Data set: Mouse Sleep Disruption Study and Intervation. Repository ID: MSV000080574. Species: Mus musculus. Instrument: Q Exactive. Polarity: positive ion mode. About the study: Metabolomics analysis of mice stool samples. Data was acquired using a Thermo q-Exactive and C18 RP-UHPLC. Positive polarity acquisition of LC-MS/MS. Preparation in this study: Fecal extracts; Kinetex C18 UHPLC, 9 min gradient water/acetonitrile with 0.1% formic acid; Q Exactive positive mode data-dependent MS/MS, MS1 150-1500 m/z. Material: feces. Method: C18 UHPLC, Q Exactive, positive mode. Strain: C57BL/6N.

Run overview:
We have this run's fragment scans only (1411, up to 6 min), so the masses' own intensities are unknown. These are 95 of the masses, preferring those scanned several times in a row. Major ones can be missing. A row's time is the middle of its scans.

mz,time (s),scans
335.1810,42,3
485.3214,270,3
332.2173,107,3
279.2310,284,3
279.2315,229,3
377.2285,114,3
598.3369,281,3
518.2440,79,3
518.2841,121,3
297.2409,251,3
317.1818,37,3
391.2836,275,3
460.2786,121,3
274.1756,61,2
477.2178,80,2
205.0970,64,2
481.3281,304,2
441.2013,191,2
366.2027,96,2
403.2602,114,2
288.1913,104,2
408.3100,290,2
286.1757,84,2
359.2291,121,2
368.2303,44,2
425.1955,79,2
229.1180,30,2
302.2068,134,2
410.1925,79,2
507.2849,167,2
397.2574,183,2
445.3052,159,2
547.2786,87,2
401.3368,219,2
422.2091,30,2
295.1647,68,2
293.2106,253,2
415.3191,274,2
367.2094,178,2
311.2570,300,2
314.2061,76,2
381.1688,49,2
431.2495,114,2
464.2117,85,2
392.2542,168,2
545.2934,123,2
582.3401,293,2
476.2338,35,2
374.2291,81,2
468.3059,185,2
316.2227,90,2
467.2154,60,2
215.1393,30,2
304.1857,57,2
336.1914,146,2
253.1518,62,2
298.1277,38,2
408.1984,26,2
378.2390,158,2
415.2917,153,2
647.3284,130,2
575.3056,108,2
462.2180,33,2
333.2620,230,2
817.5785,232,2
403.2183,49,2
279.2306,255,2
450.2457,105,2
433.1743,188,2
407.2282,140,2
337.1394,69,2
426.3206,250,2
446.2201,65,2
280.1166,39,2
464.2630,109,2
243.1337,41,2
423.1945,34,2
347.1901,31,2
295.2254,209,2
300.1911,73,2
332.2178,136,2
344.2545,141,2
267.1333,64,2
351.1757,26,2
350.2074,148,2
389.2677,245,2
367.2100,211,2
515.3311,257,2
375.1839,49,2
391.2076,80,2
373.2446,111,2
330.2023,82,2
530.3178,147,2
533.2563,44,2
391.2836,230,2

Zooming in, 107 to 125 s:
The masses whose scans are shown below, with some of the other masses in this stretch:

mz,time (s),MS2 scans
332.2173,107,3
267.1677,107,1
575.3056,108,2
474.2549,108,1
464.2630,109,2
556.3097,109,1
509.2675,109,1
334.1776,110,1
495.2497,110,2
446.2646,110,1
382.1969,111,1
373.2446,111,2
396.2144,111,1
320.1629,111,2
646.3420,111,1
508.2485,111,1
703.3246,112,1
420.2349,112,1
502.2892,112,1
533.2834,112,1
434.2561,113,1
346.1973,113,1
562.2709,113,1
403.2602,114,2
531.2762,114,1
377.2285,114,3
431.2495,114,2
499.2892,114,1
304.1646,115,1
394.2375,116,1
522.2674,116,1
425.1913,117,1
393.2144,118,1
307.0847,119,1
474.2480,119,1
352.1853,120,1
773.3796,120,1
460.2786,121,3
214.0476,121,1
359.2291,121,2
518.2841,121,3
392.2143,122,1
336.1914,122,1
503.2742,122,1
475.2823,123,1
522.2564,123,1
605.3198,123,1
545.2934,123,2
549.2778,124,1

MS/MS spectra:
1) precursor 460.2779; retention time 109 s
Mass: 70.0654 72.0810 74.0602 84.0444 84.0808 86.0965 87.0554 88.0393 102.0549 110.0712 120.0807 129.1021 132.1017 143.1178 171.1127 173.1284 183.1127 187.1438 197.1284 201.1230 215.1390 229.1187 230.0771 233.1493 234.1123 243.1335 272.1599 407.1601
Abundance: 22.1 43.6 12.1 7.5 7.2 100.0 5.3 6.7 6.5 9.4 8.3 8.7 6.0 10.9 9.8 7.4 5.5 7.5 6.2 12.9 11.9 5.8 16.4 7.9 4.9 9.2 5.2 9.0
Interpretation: Ion formula probably C20H38N5O7+.

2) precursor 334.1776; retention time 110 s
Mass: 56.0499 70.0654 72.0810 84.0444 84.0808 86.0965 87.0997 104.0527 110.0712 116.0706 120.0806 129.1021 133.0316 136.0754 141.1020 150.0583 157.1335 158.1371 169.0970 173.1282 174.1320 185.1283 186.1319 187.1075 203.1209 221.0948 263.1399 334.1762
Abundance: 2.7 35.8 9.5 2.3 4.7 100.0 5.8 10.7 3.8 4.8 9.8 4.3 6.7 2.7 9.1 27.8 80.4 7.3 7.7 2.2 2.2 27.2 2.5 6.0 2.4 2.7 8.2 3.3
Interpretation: Ion C14H28N3O4S+, likely [M+H]+ of C14H27N3O4S; structure open. This scan alone may not settle the call.
Candidates for C14H27N3O4S [M+H]+, with the chance of each: Ala-Ile-Met, CCC(C)C(NC(=O)C(C)N)C(=O)NC(CCSC)C(=O)O 0.29 | Ala-Leu-Met, CSCCC(NC(=O)C(CC(C)C)NC(=O)C(C)N)C(=O)O 0.07 | not listed 0.64

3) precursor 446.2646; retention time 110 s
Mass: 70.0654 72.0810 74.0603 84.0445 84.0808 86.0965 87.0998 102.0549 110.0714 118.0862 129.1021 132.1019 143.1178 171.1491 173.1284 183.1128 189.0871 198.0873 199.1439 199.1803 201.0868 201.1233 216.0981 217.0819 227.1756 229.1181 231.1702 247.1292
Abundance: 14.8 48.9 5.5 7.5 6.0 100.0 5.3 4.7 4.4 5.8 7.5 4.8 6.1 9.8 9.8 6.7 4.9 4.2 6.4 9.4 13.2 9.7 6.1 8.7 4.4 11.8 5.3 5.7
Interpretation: Ion formula probably C19H36N5O7+.

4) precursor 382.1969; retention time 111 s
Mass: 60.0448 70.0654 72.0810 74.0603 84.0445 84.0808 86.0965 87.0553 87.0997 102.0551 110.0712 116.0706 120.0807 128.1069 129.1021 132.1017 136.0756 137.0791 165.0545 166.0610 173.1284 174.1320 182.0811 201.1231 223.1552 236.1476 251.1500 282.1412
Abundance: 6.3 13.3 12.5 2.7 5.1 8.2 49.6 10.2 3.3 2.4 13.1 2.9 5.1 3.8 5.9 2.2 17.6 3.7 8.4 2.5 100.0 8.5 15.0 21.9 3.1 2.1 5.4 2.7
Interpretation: Ion C18H28N3O6+, likely [M+H]+ of C18H27N3O6; structure open.

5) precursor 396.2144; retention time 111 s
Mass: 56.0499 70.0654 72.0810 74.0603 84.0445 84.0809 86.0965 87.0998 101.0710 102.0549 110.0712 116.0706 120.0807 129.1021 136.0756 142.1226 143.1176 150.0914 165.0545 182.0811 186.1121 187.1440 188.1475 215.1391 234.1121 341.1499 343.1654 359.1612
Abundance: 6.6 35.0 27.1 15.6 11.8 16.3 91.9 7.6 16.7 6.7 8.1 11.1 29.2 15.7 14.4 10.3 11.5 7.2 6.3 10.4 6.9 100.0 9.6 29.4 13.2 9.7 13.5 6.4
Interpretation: Ion C19H30N3O6+, likely [M+H]+ of C19H29N3O6; structure open. Likely class: Polypeptides.
Candidates for C19H29N3O6 [M+H]+, with the chance of each: Leu-Thr-Tyr, CC(C)CC(N)C(=O)NC(C(=O)NC(Cc1ccc(O)cc1)C(=O)O)C(C)O 0.05 | Thr-Ile-Tyr, CCC(C)C(NC(=O)C(N)C(C)O)C(=O)NC(Cc1ccc(O)cc1)C(=O)O 0.03 | Ile-Thr-Tyr, CCC(C)C(N)C(=O)NC(C(=O)NC(Cc1ccc(O)cc1)C(=O)O)C(C)O 0.03 | not listed 0.89

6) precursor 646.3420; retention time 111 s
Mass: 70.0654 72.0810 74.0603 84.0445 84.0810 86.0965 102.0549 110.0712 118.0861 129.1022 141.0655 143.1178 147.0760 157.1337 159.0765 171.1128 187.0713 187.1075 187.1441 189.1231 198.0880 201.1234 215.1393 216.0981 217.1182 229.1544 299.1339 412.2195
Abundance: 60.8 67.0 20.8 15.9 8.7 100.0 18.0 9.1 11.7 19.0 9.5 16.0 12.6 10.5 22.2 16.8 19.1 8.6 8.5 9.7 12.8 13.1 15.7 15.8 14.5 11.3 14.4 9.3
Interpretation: Fragments with one fitting formula: 102.0549 C4H8NO2+, 86.0965 C5H12N+, 74.0603 C3H8NO+, 72.0810 C4H10N+, 70.0654 C4H8N+. No formula scored well. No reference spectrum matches.

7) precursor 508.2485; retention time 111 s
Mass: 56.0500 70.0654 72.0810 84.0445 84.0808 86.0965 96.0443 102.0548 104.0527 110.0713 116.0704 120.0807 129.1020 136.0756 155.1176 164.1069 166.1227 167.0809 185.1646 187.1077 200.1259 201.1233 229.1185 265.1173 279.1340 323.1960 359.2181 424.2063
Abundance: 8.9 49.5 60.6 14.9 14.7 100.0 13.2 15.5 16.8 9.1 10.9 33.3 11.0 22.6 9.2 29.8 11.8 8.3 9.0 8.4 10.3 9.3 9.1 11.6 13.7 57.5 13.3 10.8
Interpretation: Fragments with one fitting formula: 102.0548 C4H8NO2+, 86.0965 C5H12N+, 84.0445 C4H6NO+, 72.0810 C4H10N+, 70.0654 C4H8N+. No formula scored well. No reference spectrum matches.

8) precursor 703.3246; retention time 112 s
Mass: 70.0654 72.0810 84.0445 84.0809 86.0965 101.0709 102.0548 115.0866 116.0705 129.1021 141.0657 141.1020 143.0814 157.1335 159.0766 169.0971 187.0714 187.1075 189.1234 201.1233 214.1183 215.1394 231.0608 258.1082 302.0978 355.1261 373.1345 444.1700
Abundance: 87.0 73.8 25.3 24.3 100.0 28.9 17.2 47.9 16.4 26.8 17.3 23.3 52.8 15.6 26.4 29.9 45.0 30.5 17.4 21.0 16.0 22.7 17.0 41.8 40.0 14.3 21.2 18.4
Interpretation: Fragments with one fitting formula: 115.0866 C5H11N2O+, 101.0709 C4H9N2O+, 86.0965 C5H12N+, 72.0810 C4H10N+, 70.0654 C4H8N+. No formula scored well. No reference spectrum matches.

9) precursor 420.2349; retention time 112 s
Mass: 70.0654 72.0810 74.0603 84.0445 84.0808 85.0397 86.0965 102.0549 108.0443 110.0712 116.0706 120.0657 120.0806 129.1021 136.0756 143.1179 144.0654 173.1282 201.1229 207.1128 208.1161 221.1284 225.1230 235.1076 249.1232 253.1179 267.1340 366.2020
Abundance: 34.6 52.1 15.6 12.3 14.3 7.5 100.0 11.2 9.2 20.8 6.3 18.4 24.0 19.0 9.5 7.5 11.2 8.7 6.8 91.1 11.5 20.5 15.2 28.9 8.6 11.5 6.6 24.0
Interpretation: Precursor loses 3 H2O to 366.2020. Fragments with one fitting formula: 86.0965 C5H12N+, 84.0808 C5H10N+, 74.0603 C3H8NO+, 72.0810 C4H10N+, 70.0654 C4H8N+. No formula scored well. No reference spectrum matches.

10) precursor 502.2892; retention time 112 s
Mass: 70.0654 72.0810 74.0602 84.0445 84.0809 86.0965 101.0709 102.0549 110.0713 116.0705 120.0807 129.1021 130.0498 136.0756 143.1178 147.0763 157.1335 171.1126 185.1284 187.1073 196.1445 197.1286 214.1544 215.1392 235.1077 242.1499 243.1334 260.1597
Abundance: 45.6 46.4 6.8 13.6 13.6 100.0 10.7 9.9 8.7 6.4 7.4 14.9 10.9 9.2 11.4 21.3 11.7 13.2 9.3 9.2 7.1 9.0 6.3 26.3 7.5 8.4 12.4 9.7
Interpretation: Ion formula probably C22H40N5O8+.

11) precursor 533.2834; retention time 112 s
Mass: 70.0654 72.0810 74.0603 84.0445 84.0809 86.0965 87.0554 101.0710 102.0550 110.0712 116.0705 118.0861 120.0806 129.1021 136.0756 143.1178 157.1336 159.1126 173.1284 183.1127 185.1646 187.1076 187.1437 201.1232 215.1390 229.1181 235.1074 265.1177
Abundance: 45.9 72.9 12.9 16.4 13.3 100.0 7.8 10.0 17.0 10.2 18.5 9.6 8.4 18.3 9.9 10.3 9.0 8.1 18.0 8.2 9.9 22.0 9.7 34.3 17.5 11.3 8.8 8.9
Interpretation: Fragments with one fitting formula: 116.0705 C5H10NO2+, 102.0550 C4H8NO2+, 86.0965 C5H12N+, 72.0810 C4H10N+, 70.0654 C4H8N+. No formula scored well. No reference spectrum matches.

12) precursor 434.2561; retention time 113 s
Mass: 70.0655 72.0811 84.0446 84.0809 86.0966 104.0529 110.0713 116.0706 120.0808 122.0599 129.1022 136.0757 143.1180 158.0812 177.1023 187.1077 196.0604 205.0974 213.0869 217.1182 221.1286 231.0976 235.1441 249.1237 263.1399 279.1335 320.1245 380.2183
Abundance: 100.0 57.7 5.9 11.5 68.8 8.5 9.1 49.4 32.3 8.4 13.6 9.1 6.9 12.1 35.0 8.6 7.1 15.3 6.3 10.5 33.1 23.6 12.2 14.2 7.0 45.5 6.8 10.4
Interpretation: Ion formula probably C18H36N5O7+. This ion alone may not settle the call.

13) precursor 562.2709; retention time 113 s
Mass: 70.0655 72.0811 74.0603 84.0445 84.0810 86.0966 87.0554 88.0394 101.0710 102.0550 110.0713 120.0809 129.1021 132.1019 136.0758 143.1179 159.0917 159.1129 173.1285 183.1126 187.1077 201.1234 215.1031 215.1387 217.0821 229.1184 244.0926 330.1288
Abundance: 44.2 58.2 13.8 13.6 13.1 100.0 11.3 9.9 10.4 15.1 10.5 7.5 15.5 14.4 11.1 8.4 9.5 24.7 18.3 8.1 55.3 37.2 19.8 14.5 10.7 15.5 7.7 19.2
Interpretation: Ion formula probably C23H40N5O11+.

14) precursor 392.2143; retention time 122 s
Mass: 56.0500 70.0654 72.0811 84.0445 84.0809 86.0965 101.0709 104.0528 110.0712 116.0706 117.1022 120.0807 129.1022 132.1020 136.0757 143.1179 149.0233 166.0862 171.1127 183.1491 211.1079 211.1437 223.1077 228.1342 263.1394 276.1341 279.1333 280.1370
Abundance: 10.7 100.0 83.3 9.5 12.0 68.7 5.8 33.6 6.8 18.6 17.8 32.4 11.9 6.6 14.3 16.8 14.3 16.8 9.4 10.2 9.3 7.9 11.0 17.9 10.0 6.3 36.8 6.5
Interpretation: Peaks explained: 279.1333 C14H19N2O4+, 86.0965 C5H12N+, 72.0811 C4H10N+, 70.0654 C4H8N+. Ion C20H30N3O5+, likely [M+H]+ of C20H29N3O5; structure open.

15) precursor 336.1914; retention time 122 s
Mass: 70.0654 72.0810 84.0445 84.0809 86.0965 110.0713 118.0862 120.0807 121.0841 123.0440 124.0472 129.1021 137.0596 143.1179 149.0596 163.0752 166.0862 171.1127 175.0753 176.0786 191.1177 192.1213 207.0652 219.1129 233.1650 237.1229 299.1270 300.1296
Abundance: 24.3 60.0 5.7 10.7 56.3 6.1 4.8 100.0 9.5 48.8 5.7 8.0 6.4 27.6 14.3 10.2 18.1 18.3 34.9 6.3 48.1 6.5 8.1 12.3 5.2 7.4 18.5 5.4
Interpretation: [M+H]+ of C17H25N3O4; a weak lead is Ala-Val-Phe, CC(N)C(=O)NC(C(=O)NC(Cc1ccccc1)C(=O)O)C(C)C or something close to it.

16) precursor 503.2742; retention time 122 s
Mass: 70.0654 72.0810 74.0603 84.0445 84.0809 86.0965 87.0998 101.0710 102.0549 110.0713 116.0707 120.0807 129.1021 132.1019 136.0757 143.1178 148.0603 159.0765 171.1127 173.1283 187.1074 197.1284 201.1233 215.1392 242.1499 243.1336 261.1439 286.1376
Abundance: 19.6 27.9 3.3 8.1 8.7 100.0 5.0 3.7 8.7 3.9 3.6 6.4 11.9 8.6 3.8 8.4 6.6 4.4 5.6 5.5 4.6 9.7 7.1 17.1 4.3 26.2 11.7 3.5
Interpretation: Ion formula probably C22H39N4O9+.
Candidates for C22H38N4O9 [M+H]+, with the chance of each: CC(C)CC(N)C(=O)NC(CCC(=O)O)C(=O)NC(CCC(=O)O)C(=O)NC(CC(C)C)C(=O)O 0.07 | CCC(C)C(NC(=O)C(CCC(=O)O)NC(=O)C(CCC(=O)O)NC(=O)C(N)CC(C)C)C(=O)O (in silico) 0.03 | not listed 0.90

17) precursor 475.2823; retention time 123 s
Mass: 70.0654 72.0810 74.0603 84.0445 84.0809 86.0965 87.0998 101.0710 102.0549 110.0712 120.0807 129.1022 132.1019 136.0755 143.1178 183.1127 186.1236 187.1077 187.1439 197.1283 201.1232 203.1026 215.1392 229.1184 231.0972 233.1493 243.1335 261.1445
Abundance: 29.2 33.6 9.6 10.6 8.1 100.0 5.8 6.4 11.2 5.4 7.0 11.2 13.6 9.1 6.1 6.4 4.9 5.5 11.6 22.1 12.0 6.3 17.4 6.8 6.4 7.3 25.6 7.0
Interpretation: Fragments with one fitting formula: 102.0549 C4H8NO2+, 86.0965 C5H12N+, 84.0445 C4H6NO+, 72.0810 C4H10N+, 70.0654 C4H8N+. Ranked ion formulas (unconfirmed): C23H43N2O6S+ 0.10. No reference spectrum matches.

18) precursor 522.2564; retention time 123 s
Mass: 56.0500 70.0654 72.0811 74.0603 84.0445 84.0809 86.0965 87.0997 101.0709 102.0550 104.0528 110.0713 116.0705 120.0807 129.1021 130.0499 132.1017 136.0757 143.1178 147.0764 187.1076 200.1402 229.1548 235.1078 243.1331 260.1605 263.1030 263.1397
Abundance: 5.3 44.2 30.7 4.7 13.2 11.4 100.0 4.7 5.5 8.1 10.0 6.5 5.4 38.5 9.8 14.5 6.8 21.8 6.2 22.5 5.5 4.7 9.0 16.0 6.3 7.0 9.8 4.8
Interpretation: Ion C24H36N5O8+, likely [M+H]+ of C24H35N5O8; structure open. This scan alone may not settle the call.

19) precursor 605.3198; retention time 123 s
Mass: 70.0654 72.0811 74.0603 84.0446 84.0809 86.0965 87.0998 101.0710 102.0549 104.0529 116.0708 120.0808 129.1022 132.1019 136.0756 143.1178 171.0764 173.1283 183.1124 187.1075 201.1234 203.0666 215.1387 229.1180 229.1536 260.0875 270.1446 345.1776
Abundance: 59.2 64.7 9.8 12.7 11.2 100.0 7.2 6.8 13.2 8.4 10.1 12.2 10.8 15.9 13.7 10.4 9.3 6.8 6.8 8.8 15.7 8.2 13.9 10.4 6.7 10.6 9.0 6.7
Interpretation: Fragments with one fitting formula: 102.0549 C4H8NO2+, 86.0965 C5H12N+, 84.0446 C4H6NO+, 72.0811 C4H10N+, 70.0654 C4H8N+. No formula scored well. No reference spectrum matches.

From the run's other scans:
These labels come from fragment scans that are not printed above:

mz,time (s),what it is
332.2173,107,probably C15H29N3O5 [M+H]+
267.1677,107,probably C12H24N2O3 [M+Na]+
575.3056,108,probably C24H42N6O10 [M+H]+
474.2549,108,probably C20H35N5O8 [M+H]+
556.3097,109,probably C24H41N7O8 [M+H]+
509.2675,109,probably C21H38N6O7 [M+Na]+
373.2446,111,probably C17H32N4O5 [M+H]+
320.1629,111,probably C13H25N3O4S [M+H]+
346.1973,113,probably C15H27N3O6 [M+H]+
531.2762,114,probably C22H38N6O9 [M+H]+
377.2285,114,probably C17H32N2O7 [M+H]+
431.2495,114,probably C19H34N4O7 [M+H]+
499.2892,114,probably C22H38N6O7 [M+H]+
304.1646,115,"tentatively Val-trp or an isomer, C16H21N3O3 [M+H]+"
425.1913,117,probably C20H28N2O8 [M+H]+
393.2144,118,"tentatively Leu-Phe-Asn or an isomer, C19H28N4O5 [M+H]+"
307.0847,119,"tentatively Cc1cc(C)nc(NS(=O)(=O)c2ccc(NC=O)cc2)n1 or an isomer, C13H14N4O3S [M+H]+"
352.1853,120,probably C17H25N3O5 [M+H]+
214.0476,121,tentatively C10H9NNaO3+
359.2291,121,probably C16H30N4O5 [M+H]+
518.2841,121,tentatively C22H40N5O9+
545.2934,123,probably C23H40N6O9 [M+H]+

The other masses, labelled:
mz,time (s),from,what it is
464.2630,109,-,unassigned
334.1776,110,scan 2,probably C14H27N3O4S [M+H]+
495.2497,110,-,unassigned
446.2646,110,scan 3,tentatively C19H36N5O7+
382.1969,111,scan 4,probably C18H27N3O6 [M+H]+
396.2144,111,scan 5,probably C19H29N3O6 [M+H]+
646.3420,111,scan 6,unassigned
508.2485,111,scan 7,unassigned
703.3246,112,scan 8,unassigned
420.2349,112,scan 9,unassigned
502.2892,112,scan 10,tentatively C22H40N5O8+
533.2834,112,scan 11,unassigned
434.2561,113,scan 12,tentatively C18H36N5O7+
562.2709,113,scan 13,tentatively C23H40N5O11+
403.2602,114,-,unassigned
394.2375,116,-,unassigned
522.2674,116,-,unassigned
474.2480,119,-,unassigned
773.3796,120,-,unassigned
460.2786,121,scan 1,tentatively C20H38N5O7+
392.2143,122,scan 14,probably C20H29N3O5 [M+H]+
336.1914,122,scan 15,"tentatively Ala-Val-Phe or an isomer, C17H25N3O4 [M+H]+"
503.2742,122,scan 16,tentatively C22H39N4O9+
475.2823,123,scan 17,unassigned
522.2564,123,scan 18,probably C24H35N5O8 [M+H]+
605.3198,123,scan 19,unassigned
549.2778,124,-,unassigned